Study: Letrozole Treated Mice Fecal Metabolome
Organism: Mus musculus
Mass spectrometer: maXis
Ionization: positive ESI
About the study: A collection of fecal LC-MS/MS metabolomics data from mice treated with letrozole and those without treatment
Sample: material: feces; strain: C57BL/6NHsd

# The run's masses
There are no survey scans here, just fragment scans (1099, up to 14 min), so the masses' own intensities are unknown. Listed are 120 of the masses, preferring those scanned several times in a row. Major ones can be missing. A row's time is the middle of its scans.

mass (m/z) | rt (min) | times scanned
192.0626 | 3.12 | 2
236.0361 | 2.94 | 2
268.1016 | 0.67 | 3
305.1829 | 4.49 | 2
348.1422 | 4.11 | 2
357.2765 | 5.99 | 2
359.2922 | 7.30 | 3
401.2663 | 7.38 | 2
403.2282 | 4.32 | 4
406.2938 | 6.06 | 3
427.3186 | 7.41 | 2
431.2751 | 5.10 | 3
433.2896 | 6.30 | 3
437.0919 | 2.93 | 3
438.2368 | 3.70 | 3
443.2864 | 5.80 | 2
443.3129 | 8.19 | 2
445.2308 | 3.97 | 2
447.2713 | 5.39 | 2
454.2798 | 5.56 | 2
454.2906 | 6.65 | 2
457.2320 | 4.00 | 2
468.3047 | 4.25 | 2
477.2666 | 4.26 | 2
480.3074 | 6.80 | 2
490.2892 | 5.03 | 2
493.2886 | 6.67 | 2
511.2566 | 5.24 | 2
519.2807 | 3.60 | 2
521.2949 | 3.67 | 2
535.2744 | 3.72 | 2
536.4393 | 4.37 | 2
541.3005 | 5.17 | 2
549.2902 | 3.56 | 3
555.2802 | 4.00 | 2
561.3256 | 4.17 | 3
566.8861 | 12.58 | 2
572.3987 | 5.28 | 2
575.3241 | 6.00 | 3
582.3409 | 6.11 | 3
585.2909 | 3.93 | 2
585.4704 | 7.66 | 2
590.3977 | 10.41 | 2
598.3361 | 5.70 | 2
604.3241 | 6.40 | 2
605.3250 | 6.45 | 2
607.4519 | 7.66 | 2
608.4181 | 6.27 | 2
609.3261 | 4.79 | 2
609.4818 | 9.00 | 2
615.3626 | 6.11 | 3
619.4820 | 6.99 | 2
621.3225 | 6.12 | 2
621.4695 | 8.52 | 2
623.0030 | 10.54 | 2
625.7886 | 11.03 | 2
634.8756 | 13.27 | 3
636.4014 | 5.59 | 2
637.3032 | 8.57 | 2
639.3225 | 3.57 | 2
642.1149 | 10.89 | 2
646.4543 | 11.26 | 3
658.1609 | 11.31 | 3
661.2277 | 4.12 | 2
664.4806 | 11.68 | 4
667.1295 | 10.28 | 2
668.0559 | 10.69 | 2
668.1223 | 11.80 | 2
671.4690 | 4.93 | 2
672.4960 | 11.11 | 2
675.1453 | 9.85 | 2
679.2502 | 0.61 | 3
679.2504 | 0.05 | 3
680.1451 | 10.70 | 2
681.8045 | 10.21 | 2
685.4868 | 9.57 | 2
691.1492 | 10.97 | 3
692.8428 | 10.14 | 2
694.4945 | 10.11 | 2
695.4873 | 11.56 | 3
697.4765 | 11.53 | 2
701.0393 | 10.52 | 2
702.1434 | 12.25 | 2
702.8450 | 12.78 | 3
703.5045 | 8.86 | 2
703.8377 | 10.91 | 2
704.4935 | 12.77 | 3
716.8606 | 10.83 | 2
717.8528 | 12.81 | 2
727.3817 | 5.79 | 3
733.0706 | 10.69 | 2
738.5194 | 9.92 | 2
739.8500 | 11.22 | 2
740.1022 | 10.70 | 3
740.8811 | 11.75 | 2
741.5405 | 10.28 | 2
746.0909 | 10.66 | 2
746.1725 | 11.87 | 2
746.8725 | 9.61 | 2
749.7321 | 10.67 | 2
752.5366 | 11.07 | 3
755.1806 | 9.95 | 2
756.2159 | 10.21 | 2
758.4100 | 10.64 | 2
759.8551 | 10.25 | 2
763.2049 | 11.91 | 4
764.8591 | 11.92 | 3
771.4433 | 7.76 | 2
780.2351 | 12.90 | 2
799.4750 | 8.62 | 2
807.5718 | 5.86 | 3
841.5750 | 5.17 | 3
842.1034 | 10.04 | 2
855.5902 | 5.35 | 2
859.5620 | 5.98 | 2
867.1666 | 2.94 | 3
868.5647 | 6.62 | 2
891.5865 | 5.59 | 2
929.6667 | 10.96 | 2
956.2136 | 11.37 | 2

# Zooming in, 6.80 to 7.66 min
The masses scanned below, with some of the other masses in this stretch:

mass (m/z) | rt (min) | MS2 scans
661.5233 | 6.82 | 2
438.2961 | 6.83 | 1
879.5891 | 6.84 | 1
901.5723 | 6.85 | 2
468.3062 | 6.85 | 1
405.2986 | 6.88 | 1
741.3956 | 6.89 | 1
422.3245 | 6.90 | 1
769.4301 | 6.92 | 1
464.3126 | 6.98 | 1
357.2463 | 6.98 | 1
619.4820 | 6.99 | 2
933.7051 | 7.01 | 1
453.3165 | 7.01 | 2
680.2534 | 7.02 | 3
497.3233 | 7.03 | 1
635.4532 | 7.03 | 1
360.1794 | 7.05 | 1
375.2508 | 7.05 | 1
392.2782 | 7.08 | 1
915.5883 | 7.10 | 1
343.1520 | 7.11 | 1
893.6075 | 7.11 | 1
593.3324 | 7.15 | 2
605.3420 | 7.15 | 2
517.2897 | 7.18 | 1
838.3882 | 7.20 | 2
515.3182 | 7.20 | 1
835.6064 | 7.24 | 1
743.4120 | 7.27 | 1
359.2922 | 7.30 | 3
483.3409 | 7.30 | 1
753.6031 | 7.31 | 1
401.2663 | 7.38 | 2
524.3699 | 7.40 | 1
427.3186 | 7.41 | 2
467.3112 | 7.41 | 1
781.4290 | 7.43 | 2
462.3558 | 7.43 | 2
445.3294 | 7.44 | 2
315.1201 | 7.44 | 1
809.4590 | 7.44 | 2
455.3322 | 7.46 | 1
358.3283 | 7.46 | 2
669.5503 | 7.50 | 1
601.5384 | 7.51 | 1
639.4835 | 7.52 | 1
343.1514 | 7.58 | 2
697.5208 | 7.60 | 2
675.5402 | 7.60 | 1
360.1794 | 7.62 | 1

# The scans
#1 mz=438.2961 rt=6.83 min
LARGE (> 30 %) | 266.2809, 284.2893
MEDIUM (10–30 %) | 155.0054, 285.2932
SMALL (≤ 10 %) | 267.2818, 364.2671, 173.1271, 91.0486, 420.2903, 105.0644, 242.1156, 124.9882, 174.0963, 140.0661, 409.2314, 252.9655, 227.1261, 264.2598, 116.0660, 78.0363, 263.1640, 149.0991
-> Probably LPE O-16:1, C21H44NO6P, as [M+H]+. Estimated probability 0.74.
Peak assignments: 266.2809 C18H36N+

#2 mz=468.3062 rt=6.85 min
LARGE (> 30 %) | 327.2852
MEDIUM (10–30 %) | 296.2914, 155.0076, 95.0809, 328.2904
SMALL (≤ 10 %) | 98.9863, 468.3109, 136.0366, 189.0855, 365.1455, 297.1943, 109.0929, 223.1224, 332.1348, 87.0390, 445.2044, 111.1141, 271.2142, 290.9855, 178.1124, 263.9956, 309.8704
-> Fragments are those of a lysophosphatidylethanolamine. Mass fits LPE 17:0, C22H46NO7P, as [M+H]+.
Peak assignments: 155.0076 C3H8O5P+; 296.2914 C19H38NO+; 327.2852 C20H39O3+

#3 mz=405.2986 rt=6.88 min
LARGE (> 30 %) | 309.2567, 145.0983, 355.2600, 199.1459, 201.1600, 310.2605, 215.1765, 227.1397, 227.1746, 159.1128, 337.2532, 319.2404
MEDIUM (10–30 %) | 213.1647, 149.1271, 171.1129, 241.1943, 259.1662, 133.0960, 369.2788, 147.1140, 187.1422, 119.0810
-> Ion formula C25H41O4+; adduct and structure open. This ion alone may not settle the call. Much of the strong signal is not assigned to this ion.

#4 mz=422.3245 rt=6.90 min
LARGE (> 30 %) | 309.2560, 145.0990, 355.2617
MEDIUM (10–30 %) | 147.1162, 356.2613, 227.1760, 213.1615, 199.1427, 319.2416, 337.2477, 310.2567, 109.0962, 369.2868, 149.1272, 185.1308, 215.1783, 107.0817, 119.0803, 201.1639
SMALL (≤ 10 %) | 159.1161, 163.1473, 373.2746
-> [M+NH4]+ of C25H40O4; probably methyl (3alpha)-3-hydroxy-12-oxocholan-24-oate, COC(=O)CCC(C)C1CCC2C3CCC4CC(O)CCC4(C)C3CC(=O)C12C or a near isomer. Estimated probability 0.83. Class: Steroids and steroid derivatives.
Peak assignments: 145.0990 C11H13+; 147.1162 C11H15+; 159.1161 C12H15+; 163.1473 C12H19+; 185.1308 C14H17+; 213.1615 C16H21+; 215.1783 C16H23+; 227.1760 C17H23+; 309.2560 C23H33+; 337.2477 C24H33O+; 355.2617 C24H35O2+
Chance of each structure for C25H40O4 [M+NH4]+: 26% methyl (3alpha)-3-hydroxy-12-oxocholan-24-oate, COC(=O)CCC(C)C1CCC2C3CCC4CC(O)CCC4(C)C3CC(=O)C12C; 16% COC1CCC2(C)C(CCC3C2CC(=O)C2(C)C(C(C)CCC(=O)O)CCC32)C1; 4% COC(=O)CCC(C)C1CCC2C3CCC4CCCCC4(C)C3C(O)C(=O)C12C; 54% none of these

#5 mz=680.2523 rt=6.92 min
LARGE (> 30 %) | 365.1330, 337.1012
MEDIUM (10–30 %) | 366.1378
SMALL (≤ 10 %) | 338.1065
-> Candidate ion formulas, none certain: C32H42NO15+ 0.31.

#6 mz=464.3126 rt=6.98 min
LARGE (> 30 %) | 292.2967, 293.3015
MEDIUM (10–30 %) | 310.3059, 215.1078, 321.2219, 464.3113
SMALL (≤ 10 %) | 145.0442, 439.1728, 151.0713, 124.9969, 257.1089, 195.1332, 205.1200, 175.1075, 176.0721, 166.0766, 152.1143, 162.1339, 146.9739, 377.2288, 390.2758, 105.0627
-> A weak lead: LPE O-18:2, C23H46NO6P, [M+H]+. Estimated probability 0.58.
Peak assignments: 205.1200 C13H17O2+; 292.2967 C20H38N+; 310.3059 C20H40NO+; 464.3113 C23H47NO6P+ (precursor)

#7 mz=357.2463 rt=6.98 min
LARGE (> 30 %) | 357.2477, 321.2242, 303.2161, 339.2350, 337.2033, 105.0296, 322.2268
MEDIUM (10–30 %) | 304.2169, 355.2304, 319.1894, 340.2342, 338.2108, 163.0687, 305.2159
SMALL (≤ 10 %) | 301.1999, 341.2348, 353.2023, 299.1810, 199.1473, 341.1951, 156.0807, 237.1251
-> Losses from the precursor: 2 H2O to 321.2242. Candidate ion formulas, none certain: C17H33N4O4+ 0.34.

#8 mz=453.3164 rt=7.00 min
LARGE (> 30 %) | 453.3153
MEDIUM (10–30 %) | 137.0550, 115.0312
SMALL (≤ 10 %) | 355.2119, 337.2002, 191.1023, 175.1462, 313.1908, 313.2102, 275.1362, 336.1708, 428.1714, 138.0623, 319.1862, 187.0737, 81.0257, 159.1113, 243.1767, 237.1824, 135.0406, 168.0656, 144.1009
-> Fragments with one fitting formula: 144.1009 C7H14NO2+.

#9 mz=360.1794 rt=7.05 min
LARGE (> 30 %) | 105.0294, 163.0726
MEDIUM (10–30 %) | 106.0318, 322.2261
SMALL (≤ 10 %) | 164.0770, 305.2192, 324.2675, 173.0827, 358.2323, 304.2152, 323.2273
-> Tentative composition C20H26NO5+. Much of the strong signal is not assigned to this ion.

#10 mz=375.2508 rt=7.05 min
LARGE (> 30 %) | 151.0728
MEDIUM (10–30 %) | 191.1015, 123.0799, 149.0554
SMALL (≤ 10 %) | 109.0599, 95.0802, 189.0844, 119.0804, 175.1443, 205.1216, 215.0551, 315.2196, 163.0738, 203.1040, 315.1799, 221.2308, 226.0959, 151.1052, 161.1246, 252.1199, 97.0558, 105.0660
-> Tentative composition C23H35O4+. Estimated probability 0.61.
Peak assignments: 123.0799 C8H11O+; 151.0728 C9H11O2+; 163.0738 C10H11O2+; 203.1040 C13H15O2+
Chance of each structure for C23H34O4 [M+H]+: 14% CC(=CCCC1(C)CCc2cc(O)c(C)c(C)c2O1)CCCC(C)C(=O)O; 86% none of these

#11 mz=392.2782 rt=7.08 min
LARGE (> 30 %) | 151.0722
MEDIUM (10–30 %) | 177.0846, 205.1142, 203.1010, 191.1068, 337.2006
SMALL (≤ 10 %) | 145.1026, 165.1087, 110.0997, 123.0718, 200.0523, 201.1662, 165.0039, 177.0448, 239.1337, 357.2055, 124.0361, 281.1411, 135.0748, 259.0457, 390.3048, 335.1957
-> Tentative composition C23H38NO4+. Much of the strong signal is not assigned to this ion.

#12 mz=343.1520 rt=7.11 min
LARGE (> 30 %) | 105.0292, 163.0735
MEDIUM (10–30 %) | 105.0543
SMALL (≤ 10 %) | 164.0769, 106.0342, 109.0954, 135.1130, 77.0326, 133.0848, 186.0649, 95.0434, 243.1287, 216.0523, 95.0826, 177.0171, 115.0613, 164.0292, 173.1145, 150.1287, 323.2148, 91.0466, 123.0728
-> Ion formula C20H23O5+; adduct and structure open. Much of the strong signal is not assigned to this ion.

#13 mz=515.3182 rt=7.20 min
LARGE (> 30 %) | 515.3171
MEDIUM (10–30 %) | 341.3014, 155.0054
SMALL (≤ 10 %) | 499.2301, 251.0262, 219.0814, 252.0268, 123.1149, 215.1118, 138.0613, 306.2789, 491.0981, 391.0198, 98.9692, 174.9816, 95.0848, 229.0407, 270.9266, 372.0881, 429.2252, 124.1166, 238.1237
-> Fragments with one fitting formula: 123.1149 C9H15+, 95.0848 C7H11+.

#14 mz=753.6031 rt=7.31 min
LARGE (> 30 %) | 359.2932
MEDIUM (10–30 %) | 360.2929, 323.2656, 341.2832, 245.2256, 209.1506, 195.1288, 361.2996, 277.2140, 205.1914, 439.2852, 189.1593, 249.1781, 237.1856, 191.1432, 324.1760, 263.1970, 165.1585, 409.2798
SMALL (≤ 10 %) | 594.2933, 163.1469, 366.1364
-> Ion formula C48H81O6+; adduct and structure open.

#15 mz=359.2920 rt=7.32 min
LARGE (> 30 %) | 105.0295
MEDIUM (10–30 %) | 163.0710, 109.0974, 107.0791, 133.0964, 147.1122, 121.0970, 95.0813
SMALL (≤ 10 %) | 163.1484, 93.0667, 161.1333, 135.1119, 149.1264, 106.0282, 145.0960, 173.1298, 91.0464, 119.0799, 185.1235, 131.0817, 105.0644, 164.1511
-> Tentative composition C24H39O2+. Much of the strong signal is not assigned to this ion.

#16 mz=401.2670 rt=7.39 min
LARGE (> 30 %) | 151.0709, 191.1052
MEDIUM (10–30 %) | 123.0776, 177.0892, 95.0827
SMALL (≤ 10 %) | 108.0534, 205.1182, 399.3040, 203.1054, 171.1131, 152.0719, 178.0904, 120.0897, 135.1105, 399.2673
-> C25H37O4+; most likely C25H36O4 as [M+H]+. No structure assigned. Much of the strong signal is not assigned to this ion.

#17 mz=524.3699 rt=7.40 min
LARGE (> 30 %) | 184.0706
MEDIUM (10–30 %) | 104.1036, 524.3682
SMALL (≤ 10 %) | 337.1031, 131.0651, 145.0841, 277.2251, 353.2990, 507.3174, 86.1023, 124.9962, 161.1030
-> Ion formula C26H55NO7P+; adduct and structure open. Estimated probability 1.00. Class: Glycerophospholipids.
Peak assignments: 145.0841 C7H13O3+; 184.0706 C5H15NO4P+; 353.2990 C22H41O3+; 524.3682 C26H55NO7P+ (precursor)

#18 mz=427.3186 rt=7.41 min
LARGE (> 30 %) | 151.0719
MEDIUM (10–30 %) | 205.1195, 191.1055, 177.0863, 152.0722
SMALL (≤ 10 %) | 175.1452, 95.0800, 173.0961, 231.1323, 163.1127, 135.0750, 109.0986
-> Tentative composition C28H43O3+. Much of the strong signal is not assigned to this ion.

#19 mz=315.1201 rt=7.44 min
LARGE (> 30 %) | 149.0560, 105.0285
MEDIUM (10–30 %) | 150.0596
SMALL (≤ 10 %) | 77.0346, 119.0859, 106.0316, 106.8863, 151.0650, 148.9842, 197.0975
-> Ion formula C18H19O5+; adduct and structure open. Much of the strong signal is not assigned to this ion.

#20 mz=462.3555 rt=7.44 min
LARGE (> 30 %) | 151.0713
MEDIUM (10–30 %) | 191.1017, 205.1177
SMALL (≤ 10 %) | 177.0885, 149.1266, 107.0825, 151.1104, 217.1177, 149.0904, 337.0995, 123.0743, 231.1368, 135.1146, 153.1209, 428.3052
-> Tentative composition C28H48NO4+. This scan alone may not settle the call. Much of the strong signal is not assigned to this ion.

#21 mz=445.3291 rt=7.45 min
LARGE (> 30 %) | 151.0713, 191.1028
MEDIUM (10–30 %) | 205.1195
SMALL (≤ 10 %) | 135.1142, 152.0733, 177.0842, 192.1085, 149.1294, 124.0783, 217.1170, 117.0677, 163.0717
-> Tentative composition C28H45O4+. This ion alone may not settle the call. Much of the strong signal is not assigned to this ion.

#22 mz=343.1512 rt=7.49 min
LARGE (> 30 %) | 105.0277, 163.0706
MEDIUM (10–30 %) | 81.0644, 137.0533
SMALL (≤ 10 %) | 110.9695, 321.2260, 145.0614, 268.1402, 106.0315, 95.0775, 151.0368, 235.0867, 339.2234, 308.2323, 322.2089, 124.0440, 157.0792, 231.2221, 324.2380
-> Ion formula C20H23O5+; adduct and structure open. Much of the strong signal is not assigned to this ion.

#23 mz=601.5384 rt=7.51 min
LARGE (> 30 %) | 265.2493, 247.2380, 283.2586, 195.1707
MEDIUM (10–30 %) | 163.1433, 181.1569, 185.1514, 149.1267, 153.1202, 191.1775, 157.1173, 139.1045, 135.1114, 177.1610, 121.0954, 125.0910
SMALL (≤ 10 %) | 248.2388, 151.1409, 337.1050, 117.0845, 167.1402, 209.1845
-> Tentative composition C36H73O6+. Estimated probability 0.61.
Peak assignments: 167.1402 C11H19O+; 177.1610 C13H21+; 181.1569 C12H21O+; 185.1514 C11H21O2+; 191.1775 C14H23+; 247.2380 C18H31+; 265.2493 C18H33O+; 283.2586 C18H35O2+

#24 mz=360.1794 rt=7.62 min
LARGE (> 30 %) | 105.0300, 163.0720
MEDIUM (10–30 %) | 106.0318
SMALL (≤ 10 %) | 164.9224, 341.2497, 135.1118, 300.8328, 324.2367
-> Tentative composition C20H26NO5+. This ion alone may not settle the call. Much of the strong signal is not assigned to this ion.

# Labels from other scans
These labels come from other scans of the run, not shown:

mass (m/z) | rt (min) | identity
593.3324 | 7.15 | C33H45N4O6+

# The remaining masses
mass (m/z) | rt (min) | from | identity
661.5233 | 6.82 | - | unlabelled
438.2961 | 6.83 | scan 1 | likely LPE O-16:1, C21H44NO6P [M+H]+
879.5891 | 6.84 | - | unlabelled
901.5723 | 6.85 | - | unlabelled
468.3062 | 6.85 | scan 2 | LPE 17:0, C22H46NO7P [M+H]+
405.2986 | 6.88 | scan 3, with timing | probably [M+H]+ of the molecule that gives 422.3245 (C25H40O4)
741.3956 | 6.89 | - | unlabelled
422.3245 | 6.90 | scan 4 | likely methyl (3alpha)-3-hydroxy-12-oxocholan-24-oate or an isomer, C25H40O4 [M+NH4]+
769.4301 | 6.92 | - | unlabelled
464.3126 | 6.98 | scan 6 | tentatively LPE O-18:2, C23H46NO6P [M+H]+
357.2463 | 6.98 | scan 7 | unlabelled
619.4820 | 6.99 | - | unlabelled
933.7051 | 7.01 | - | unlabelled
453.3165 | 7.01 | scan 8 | unlabelled
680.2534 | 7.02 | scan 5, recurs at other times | unlabelled (perhaps background, or a peak's tail)
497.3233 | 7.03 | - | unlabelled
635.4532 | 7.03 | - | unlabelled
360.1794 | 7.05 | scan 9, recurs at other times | tentatively C20H26NO5+ (the spectrum may be mixed) (perhaps background, or a peak's tail)
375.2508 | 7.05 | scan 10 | tentatively C23H35O4+
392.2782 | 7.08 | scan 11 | tentatively C23H38NO4+ (the spectrum may be mixed)
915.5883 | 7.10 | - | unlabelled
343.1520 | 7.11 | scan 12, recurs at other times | probably C20H23O5+ (the spectrum may be mixed) (perhaps background, or a peak's tail)
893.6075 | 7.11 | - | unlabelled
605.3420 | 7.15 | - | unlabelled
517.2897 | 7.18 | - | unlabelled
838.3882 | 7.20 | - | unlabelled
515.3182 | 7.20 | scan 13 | unlabelled
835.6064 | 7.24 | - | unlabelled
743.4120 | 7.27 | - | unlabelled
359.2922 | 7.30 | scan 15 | tentatively C24H39O2+ (the spectrum may be mixed)
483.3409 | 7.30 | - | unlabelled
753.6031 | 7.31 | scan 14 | probably C48H81O6+
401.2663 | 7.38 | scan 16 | probably C25H36O4 [M+H]+ (the spectrum may be mixed)
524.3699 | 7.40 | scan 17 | C26H55NO7P+
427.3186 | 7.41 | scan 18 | tentatively C28H43O3+ (the spectrum may be mixed)
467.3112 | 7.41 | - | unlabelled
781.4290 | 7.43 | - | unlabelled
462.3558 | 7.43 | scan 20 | tentatively C28H48NO4+ (the spectrum may be mixed)
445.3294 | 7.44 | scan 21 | tentatively C28H45O4+ (the spectrum may be mixed)
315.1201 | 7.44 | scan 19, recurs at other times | probably C18H19O5+ (the spectrum may be mixed) (perhaps background, or a peak's tail)
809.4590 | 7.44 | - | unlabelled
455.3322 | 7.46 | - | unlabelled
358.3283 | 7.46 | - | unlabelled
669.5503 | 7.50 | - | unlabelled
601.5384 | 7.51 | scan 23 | tentatively C36H73O6+
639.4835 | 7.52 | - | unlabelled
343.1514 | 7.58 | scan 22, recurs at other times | probably C20H23O5+ (the spectrum may be mixed) (perhaps background, or a peak's tail)
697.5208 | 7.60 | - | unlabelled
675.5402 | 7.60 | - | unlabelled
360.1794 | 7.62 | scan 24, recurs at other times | tentatively C20H26NO5+ (the spectrum may be mixed) (perhaps background, or a peak's tail)

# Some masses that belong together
- At 6.90 min, 2 masses probably come from one molecule, likely methyl (3alpha)-3-hydroxy-12-oxocholan-24-oate or an isomer (C25H40O4): 422.3245 [M+NH4]+ and 405.2986 [M+H]+.